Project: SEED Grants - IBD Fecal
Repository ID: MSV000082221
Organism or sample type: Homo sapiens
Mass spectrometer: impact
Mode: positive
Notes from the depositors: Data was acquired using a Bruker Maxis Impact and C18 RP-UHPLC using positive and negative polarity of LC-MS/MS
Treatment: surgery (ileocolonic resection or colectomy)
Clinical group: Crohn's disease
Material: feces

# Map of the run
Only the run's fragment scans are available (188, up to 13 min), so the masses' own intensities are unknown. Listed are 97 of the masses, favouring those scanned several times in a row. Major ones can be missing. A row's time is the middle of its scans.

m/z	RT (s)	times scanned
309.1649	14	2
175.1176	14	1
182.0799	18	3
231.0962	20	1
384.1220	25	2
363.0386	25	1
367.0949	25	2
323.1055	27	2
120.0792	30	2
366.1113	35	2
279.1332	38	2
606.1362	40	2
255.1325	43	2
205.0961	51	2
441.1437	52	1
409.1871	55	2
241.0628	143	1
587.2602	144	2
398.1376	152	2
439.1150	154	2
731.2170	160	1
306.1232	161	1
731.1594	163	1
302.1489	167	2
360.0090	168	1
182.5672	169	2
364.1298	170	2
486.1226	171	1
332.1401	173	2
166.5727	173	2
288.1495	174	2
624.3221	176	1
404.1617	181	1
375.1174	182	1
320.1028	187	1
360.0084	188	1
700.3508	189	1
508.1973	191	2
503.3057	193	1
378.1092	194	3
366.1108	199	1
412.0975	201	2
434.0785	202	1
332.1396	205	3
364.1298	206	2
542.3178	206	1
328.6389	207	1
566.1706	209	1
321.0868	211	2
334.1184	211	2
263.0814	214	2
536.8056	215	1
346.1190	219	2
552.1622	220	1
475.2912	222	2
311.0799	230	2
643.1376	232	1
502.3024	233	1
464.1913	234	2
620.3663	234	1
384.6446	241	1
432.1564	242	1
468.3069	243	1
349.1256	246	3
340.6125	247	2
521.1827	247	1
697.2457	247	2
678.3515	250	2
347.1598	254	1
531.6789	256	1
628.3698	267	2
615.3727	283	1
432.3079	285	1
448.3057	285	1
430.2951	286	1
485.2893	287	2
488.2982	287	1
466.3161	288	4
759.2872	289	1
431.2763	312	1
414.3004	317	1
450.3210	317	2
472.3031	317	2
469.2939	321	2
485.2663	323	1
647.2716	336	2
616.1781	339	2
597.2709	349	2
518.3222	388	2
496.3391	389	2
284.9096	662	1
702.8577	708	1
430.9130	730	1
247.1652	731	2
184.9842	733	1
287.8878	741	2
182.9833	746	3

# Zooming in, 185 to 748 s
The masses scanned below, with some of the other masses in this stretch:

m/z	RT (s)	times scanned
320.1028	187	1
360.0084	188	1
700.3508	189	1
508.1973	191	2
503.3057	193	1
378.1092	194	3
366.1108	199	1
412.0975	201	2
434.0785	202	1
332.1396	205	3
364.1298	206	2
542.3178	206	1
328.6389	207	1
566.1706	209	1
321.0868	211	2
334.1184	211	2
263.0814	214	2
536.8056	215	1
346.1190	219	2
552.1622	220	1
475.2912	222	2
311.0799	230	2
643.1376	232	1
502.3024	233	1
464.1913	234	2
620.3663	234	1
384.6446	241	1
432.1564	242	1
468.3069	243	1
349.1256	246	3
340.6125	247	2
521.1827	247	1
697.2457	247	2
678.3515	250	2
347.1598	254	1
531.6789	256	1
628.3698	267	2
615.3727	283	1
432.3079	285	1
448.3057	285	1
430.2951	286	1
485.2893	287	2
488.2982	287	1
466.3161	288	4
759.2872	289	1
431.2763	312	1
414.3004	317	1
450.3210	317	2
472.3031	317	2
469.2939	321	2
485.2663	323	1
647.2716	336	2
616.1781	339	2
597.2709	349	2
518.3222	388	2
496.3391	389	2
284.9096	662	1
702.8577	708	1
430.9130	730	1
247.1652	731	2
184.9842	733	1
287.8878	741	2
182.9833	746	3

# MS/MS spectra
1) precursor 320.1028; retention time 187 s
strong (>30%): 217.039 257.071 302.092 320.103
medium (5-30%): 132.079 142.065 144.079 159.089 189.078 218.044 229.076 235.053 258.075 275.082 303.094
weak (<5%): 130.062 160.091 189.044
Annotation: Likely formula C15H14FN3O4 ([M+H]+, ion C15H15FN3O4+). This scan alone may not settle the call. Confidence 0.88.
Peaks:
320.103: C15H15FN3O4+ (precursor)
302.092: C15H13FN3O3+ loss of H2O
275.082: C14H12FN2O3+ loss of CH3NO
257.071: C14H10FN2O2+ loss of CH5NO2
229.076: C13H10FN2O+ loss of C2H5NO3
159.089: C10H11N2+
144.079: C10H10N+
132.079: C9H10N+
Chance of each structure for C15H14FN3O4 [M+H]+:
NC(=O)CNc1cc2c(cc1F)c(=O)c(C(=O)O)cn2C1CC1: 45%
something else: 55%

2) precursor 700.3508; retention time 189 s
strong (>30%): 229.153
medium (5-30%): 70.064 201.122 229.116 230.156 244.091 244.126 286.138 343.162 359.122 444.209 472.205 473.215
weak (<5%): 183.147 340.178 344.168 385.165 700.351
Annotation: Tentative composition C30H50N7O12+. Confidence 0.69.
Peaks:
700.351: C30H50N7O12+ (precursor)
444.209: C23H30N3O6+
244.126: C10H18N3O4+
229.153: C11H21N2O3+
229.116: C10H17N2O4+
201.122: C9H17N2O3+
183.147: C10H19N2O+
70.064: C4H8N+

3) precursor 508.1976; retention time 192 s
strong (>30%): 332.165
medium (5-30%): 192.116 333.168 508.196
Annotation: Likely formula C25H30FNO9 ([M+H]+, ion C25H31FNO9+). Confidence 0.89.
Peaks:
508.196: C25H31FNO9+ (precursor)
332.165: C19H23FNO3+
192.116: C12H15FN+
Chance of each structure for C25H30FNO9 [M+H]+:
COc1cc(OCC2CNCCC2c2ccc(F)cc2)ccc1OC1OC(C(=O)O)C(O)C(O)C1O: 15%
COc1cc(OC2OC(C(=O)O)C(O)C(O)C2O)ccc1OCC1CNCCC1c1ccc(F)cc1 (in silico): 5%
COc1ccc(OCC2CNCCC2c2ccc(F)cc2)cc1OC1OC(C(=O)O)C(O)C(O)C1O (in silico): 3%
something else: 77%

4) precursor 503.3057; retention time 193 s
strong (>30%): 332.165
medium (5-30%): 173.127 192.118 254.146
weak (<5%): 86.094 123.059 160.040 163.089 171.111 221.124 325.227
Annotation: The ion is C22H47O12+. This scan alone may not settle the call.

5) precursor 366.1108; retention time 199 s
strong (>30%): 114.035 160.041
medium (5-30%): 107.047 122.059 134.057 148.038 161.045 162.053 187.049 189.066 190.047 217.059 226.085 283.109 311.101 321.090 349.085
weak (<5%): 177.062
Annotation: Likely Amoxicillin, CC1(C)SC2C(NC(=O)C(N)c3ccc(O)cc3)C(=O)N2C1C(=O)O or a close isomer (C16H19N3O5S, [M+H]+). Confidence 0.89.
Peaks:
349.085: C16H17N2O5S+ loss of NH3
321.090: C15H17N2O4S+ loss of CH3NO
311.101: C14H19N2O4S+ loss of C2HNO
283.109: C13H19N2O3S+ loss of C3HNO2
217.059: C11H9N2O3+
190.047: C10H8NO3+
187.049: C10H7N2O2+
162.053: C9H8NO2+
160.041: C6H10NO2S+
148.038: C8H6NO2+
122.059: C7H8NO+
114.035: C5H8NS+
107.047: C7H7O+
Chance of each structure for C16H19N3O5S [M+H]+:
Amoxicillin, CC1(C)SC2C(NC(=O)C(N)c3ccc(O)cc3)C(=O)N2C1C(=O)O: 38%
amoxicillin diketopiperazine, CC1(C)SC(C2NC(=O)C(c3ccc(O)cc3)NC2=O)NC1C(=O)O: 6%
CC1(C)SC2(N)C(C(=O)C(N)c3ccc(O)cc3)C(=O)N2C1C(=O)O: 6%
something else: 50%

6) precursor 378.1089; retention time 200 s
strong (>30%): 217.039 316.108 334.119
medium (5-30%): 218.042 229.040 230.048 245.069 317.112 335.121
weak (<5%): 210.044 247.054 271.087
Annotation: Likely formula C17H16FN3O6 ([M+H]+, ion C17H17FN3O6+). This scan alone may not settle the call. Confidence 0.87.
Peaks:
334.119: C16H17FN3O4+ loss of CO2
316.108: C16H15FN3O3+ loss of CH2O3
230.048: C12H7FN2O2+•
229.040: C12H6FN2O2+

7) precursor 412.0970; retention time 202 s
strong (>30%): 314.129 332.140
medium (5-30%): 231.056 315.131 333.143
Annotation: Likely sulfociprofloxacin, O=C(O)c1cn(C2CC2)c2cc(N3CCN(S(=O)(=O)O)CC3)c(F)cc2c1=O (C17H18FN3O6S, [M+H]+). Confidence 0.77.
Peaks:
332.140: C17H19FN3O3+ (*N1CCN(c2cc3c(cc2F)c(=O)c(C(=O)O)cn3C2CC2)CC1)
314.129: C17H17FN3O2+ loss of H2O4S
Chance of each structure for C17H18FN3O6S [M+H]+:
sulfociprofloxacin, O=C(O)c1cn(C2CC2)c2cc(N3CCN(S(=O)(=O)O)CC3)c(F)cc2c1=O: 77%
something else: 23%

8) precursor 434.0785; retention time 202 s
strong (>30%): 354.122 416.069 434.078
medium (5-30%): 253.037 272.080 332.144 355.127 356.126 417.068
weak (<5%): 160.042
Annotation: Elutes with scan 7, and together they fit one molecule, C17H18FN3O6S, as [M+H]+ there and [M+Na]+ here. The ion is then C17H18FN3NaO6S+.

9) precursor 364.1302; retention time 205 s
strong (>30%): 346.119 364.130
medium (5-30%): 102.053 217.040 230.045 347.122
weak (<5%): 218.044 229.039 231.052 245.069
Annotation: Tentative composition C17H19FN3O5+. Confidence 0.66.
Peaks:
364.130: C17H19FN3O5+ (precursor)
346.119: C17H17FN3O4+ loss of H2O
217.040: C11H6FN2O2+
102.053: C4H8NO2+

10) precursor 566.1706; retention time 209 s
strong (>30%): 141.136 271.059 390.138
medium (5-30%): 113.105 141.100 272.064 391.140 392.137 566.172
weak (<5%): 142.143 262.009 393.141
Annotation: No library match. No confident formula. Neutral losses: C6H8O6 to 390.138. Small ions: 141.136 C8H17N2+.

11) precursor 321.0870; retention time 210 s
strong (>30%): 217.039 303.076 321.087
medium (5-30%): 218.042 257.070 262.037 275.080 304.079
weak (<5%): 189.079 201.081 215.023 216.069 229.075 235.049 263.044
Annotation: Reads as metal adduct ion. Confidence 0.70.

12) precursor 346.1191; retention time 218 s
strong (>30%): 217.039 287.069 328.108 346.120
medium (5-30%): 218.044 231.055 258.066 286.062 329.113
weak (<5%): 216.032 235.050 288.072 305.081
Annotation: Likely 3-oxociprofloxacin, O=C1CN(c2cc3c(cc2F)c(=O)c(C(=O)O)cn3C2CC2)CCN1 (C17H16FN3O4, [M+H]+). Confidence 0.72.
Peaks:
346.120: C17H17FN3O4+ (precursor)
328.108: C17H15FN3O3+ loss of H2O
287.069: C16H12FO4+ loss of CH5N3
235.050: C11H8FN2O3+
Chance of each structure for C17H16FN3O4 [M+H]+:
3-oxociprofloxacin, O=C1CN(c2cc3c(cc2F)c(=O)c(C(=O)O)cn3C2CC2)CCN1: 72%
something else: 28%

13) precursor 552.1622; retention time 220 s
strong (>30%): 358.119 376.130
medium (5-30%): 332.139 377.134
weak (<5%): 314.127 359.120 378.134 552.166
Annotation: Tentative composition C24H27FN3O11+. Confidence 0.53.
Peaks:
314.127: C17H17FN3O2+

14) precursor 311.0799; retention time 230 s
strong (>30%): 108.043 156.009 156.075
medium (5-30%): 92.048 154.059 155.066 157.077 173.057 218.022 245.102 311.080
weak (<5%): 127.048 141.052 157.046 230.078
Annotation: Likely Sulfadimethoxine, COc1cc(NS(=O)(=O)c2ccc(N)cc2)nc(OC)n1 (C12H14N4O4S, [M+H]+). Confidence 0.79.
Peaks:
311.080: C12H15N4O4S+ (precursor)
245.102: C12H13N4O2+ loss of H2O2S
218.022: C6H8N3O4S+ (*S(=O)(=O)Nc1cc(OC)nc(OC)n1)
156.075: C6H10N3O2+ (*Nc1cc(OC)nc(OC)n1)
156.009: C6H6NO2S+ (*S(=O)(=O)c1ccc(N)cc1)
154.059: C6H8N3O2+ (*Nc1cc(OC)nc(OC)n1)
108.043: C6H6NO+
92.048: C6H6N+ (*c1ccc(N)cc1)
Chance of each structure for C12H14N4O4S [M+H]+:
Sulfadimethoxine, COc1cc(NS(=O)(=O)c2ccc(N)cc2)nc(OC)n1: 79%
sulphamoprine, COc1cc(OC)nc(NS(=O)(=O)c2ccc(N)cc2)n1: 9%
Sulfadoxine, COc1ncnc(NS(=O)(=O)c2ccc(N)cc2)c1OC: 5%
something else: 7%

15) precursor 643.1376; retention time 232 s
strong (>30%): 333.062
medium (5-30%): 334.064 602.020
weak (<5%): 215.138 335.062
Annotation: Appears at about the same time as scan 14, and together they fit one molecule, C12H14N4O4S, as [M+H]+ there and [2M+Na]+ here. The ion is then C24H28N8NaO8S2+.

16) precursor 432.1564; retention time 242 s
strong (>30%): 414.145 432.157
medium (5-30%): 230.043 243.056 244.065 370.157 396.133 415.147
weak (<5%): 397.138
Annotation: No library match. Candidate ion formulas, none certain: C19H27N3NaO5S+, score 0.11. Neutral losses: 2 H2O to 396.133.

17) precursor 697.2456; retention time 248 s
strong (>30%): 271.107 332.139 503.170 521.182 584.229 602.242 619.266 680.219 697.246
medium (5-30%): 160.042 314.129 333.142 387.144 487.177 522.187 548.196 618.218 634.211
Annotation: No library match. Candidate ion formulas, none certain: C32H45N2O11S2+, score 0.24.

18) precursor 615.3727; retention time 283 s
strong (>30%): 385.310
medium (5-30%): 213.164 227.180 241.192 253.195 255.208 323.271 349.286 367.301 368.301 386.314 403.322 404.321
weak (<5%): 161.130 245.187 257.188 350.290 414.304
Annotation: The ion is C32H55O11+. This scan alone may not settle the call.

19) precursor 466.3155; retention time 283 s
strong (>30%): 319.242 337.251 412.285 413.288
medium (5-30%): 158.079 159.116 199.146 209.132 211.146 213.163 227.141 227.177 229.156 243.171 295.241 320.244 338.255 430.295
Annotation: Likely glycocholic acid, CC(CCC(=O)NCC(=O)O)C1CCC2C3C(O)CC4CC(O)CCC4(C)C3CC(O)C12C (C26H43NO6, [M+H]+).

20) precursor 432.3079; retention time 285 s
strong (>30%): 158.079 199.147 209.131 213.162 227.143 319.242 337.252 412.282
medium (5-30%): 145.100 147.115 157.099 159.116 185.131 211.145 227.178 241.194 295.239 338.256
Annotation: The ion is C26H42NO4+. Confidence 1.00. Class: Steroids and steroid derivatives.
Peaks:
319.242: C24H31+
295.239: C22H31+
241.194: C18H25+
227.178: C17H23+
227.143: C16H19O+
213.162: C16H21+
211.145: C16H19+
209.131: C16H17+
199.147: C15H19+
185.131: C14H17+
159.116: C12H15+
158.079: C7H12NO3+
157.099: C12H13+
147.115: C11H15+
145.100: C11H13+

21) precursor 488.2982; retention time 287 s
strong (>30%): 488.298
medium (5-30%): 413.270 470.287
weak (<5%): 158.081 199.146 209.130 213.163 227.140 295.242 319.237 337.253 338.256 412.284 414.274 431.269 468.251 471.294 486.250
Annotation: Comes out with scan 19, and the two masses fit one molecule, C26H43NO6, as [M+H]+ there and [M+Na]+ here. [M+Na]+ of C26H43NO6; best candidate, uncertain: glycocholic acid, CC(CCC(=O)NCC(=O)O)C1CCC2C3C(O)CC4CC(O)CCC4(C)C3CC(O)C12C. Confidence 0.62.
Peaks:
488.298: C26H43NNaO6+ (precursor)
471.294: C26H42NNaO5+•
470.287: C26H41NNaO5+ loss of H2O
412.284: C26H38NO3+
337.253: C17H37O6+
295.242: C22H31+
213.163: C16H21+
209.130: C16H17+
199.146: C15H19+
158.081: C7H12NO3+
Chance of each structure for C26H43NO6 [M+Na]+:
glycocholic acid, CC(CCC(=O)NCC(=O)O)C1CCC2C3C(O)CC4CC(O)CCC4(C)C3CC(O)C12C: 62%
CC(CCC(=O)NCC(=O)O)C1CCC2C3(O)CCC4CC(O)CCC4(C)C3CC(O)C12C: 4%
something else: 34%

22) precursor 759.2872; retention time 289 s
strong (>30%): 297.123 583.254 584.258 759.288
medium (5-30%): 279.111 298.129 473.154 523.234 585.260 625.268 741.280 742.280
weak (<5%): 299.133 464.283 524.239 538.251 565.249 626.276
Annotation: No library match. Candidate ion formulas, none certain: C42H44N2NaO10+, score 0.60; C44H43N2O10+, score 0.21; C39H43N4O12+, score 0.12. The first would be C42H44N2O10 as [M+Na]+. Neutral losses: C6H8O6 to 583.254.

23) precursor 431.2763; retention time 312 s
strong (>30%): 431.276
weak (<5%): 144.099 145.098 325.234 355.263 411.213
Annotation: Tentative composition C24H40NaO5+.

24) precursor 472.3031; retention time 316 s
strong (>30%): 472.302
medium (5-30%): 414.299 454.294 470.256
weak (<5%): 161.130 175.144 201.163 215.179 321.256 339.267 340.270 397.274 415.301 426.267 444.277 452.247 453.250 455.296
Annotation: The ion is C26H43NNaO5+. Confidence 0.94. Class: Steroids and steroid derivatives.
Peaks:
472.302: C26H43NNaO5+ (precursor)
444.277: C25H41NaO5+•
414.299: C26H40NO3+
339.267: C24H35O+
321.256: C24H33+
215.179: C16H23+
201.163: C15H21+
161.130: C12H17+

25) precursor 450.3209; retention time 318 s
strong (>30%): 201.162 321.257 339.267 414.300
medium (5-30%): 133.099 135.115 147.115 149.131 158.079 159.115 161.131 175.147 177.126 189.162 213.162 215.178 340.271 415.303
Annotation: The ion is C26H44NO5+. Confidence 1.00.
Peaks:
339.267: C24H35O+
321.257: C24H33+
215.178: C16H23+
213.162: C16H21+
201.162: C15H21+
189.162: C14H21+
177.126: C12H17O+
175.147: C13H19+
161.131: C12H17+
159.115: C12H15+
158.079: C7H12NO3+
149.131: C11H17+
147.115: C11H15+
135.115: C10H15+
133.099: C10H13+

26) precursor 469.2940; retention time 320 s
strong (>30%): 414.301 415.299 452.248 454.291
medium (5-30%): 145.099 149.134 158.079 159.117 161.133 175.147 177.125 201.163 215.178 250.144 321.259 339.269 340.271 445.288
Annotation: Tentative composition C29H41O5+. This scan alone may not settle the call. Some main peaks are unassigned, so the spectrum may be mixed.

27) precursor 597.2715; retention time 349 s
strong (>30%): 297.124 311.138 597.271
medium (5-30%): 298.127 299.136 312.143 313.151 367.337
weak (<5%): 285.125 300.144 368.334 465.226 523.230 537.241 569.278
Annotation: Likely formula C34H36N4O6 ([M+H]+, ion C34H37N4O6+). Confidence 0.90.
Peaks:
597.271: C34H37N4O6+ (precursor)
537.241: C32H33N4O4+ loss of C2H4O2
523.230: C31H31N4O4+ loss of C3H6O2
465.226: C29H29N4O2+
313.151: C18H21N2O3+
311.138: C18H19N2O3+
299.136: C17H19N2O3+
297.124: C22H17O+
285.125: C21H17O+
Chance of each structure for C34H36N4O6 [M+H]+:
C=CC1=C(C)C(C=c2[nH]c(=Cc3[nH]c(C=C4NC(=O)C(C)=C4C=C)c(C)c3CCC(=O)O)c(CCC(=O)OC)c2C)=NC1=O (in silico): 5%
C=CC1=C(C)C(C=c2[nH]c(=Cc3[nH]c(C=C4NC(=O)C(C)=C4C=C)c(C)c3CCC(=O)OC)c(CCC(=O)O)c2C)=NC1=O (in silico): 5%
something else: 90%

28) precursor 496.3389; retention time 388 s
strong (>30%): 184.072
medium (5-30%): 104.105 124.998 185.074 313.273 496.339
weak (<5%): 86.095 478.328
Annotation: Lipid: LPC 16:0 (C24H50NO7P, [M+H]+). The spectrum gives chain length, not branching or attachment site.
Peaks:
496.339: C24H51NO7P+ (precursor)
478.328: C24H49NO6P+ loss of H2O
313.273: C19H37O3+
184.072: C5H15NO4P+
124.998: C2H6O4P+
104.105: C5H14NO+
86.095: C5H12N+

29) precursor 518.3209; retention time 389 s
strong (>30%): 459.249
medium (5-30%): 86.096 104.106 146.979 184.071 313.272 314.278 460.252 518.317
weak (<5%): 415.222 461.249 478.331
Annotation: Comes out with scan 28, and together they fit one molecule, C24H50NO7P, as [M+H]+ there and [M+Na]+ here. The ion is then C24H50NNaO7P+.

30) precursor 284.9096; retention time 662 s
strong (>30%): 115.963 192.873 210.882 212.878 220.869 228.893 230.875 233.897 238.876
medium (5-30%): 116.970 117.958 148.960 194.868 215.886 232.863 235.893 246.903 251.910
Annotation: Reads as inorganic or metal-containing ion. Confidence 0.80.

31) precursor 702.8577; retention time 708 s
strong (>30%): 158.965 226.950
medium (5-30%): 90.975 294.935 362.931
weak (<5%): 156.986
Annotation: Probably not a sample metabolite as such: salt cluster ion, C7H14O21P2Na9+. This scan alone may not settle the call. Confidence 0.80.

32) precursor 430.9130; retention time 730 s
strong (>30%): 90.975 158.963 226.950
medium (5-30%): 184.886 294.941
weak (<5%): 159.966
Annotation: Reads as salt cluster ion. Confidence 0.80.

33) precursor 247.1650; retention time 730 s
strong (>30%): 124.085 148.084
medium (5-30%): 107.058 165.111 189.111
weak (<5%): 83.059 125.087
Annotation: Tentative composition C12H19N6+. Confidence 0.74.
Peaks:
189.111: C10H13N4+ loss of C2H6N2
165.111: C8H13N4+ loss of C4H6N2
148.084: C8H10N3+ loss of C4H9N3
124.085: C6H10N3+

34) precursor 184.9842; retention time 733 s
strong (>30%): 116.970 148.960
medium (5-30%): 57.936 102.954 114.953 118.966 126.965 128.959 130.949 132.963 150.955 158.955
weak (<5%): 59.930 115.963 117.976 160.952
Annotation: Reads as inorganic or metal-containing ion. Confidence 0.80.

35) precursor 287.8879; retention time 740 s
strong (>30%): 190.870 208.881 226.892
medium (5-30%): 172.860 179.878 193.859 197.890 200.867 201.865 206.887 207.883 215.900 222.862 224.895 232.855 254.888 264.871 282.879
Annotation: Reads as inorganic or metal-containing ion. Confidence 0.80.

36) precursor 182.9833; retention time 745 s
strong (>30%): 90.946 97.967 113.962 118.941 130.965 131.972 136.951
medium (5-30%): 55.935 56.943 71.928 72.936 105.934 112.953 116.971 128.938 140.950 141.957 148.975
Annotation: Reads as inorganic or metal-containing ion. Confidence 0.80.

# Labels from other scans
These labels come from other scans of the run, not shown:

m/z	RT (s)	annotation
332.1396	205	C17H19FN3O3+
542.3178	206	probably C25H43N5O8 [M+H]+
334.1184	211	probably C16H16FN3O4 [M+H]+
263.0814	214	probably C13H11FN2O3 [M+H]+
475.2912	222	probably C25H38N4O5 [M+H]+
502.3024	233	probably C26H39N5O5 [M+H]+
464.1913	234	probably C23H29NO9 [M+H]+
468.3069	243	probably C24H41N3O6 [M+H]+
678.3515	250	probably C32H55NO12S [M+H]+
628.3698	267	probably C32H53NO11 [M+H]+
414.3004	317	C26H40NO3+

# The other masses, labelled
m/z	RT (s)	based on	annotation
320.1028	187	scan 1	probably C15H14FN3O4 [M+H]+
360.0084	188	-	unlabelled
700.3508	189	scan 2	tentatively C30H50N7O12+
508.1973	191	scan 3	probably C25H30FNO9 [M+H]+
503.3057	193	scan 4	probably C22H47O12+
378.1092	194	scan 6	probably C17H16FN3O6 [M+H]+
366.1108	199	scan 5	likely Amoxicillin or an isomer, C16H19N3O5S [M+H]+
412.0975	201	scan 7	likely sulfociprofloxacin, C17H18FN3O6S [M+H]+
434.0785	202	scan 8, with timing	probably [M+Na]+ of the molecule that gives 412.0975 (likely sulfociprofloxacin)
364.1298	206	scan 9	tentatively C17H19FN3O5+
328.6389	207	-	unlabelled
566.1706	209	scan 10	unlabelled
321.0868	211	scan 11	probably a metal adduct ion
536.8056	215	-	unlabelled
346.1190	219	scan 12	likely 3-oxociprofloxacin, C17H16FN3O4 [M+H]+
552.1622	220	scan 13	tentatively C24H27FN3O11+
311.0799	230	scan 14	likely Sulfadimethoxine, C12H14N4O4S [M+H]+, often an added standard
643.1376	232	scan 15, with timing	probably [2M+Na]+ of the molecule that gives 311.0799 (likely Sulfadimethoxine), often an added standard
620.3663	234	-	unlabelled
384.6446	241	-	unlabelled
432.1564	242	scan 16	unlabelled
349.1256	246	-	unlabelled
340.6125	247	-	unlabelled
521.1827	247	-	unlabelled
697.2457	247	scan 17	unlabelled
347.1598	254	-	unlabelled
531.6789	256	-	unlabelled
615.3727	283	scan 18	probably C32H55O11+
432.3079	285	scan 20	C26H42NO4+
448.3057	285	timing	probably [M+H-H2O]+ of the molecule that gives 466.3161 (likely glycocholic acid)
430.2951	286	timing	probably [M+H-2H2O]+ of the molecule that gives 466.3161 (likely glycocholic acid)
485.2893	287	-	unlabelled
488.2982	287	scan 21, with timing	probably [M+Na]+ of the molecule that gives 466.3161 (likely glycocholic acid)
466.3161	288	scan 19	likely glycocholic acid, C26H43NO6 [M+H]+
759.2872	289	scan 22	unlabelled
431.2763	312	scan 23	tentatively C24H40NaO5+
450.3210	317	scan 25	C26H44NO5+
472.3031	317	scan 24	C26H43NNaO5+
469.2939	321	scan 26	tentatively C29H41O5+ (the spectrum may be mixed)
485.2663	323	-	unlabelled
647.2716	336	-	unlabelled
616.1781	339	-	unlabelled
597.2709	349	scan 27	probably C34H36N4O6 [M+H]+
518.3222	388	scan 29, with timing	probably [M+Na]+ of the molecule that gives 496.3391 (LPC 16:0)
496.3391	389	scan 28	LPC 16:0, C24H50NO7P [M+H]+
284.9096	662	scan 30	probably an inorganic or metal-containing ion
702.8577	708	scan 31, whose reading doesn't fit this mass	unlabelled
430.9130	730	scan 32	probably a salt cluster ion
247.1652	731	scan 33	tentatively C12H19N6+
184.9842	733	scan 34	probably an inorganic or metal-containing ion
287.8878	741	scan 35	probably an inorganic or metal-containing ion
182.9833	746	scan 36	probably an inorganic or metal-containing ion

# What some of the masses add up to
- At 201 s, 2 masses probably come from one molecule, likely sulfociprofloxacin (C17H18FN3O6S): 412.0975 [M+H]+ and 434.0785 [M+Na]+.
- At 230 s, 2 masses probably come from one molecule, likely Sulfadimethoxine (C12H14N4O4S), often an added standard: 311.0799 [M+H]+ and 643.1376 [2M+Na]+.
- At 288 s, 4 masses probably come from one molecule, likely glycocholic acid (C26H43NO6): 466.3161 [M+H]+, 488.2982 [M+Na]+, 448.3057 [M+H-H2O]+ and 430.2951 [M+H-2H2O]+.
- At 389 s, 2 masses probably come from one molecule, LPC 16:0 (C24H50NO7P): 496.3391 [M+H]+ and 518.3222 [M+Na]+.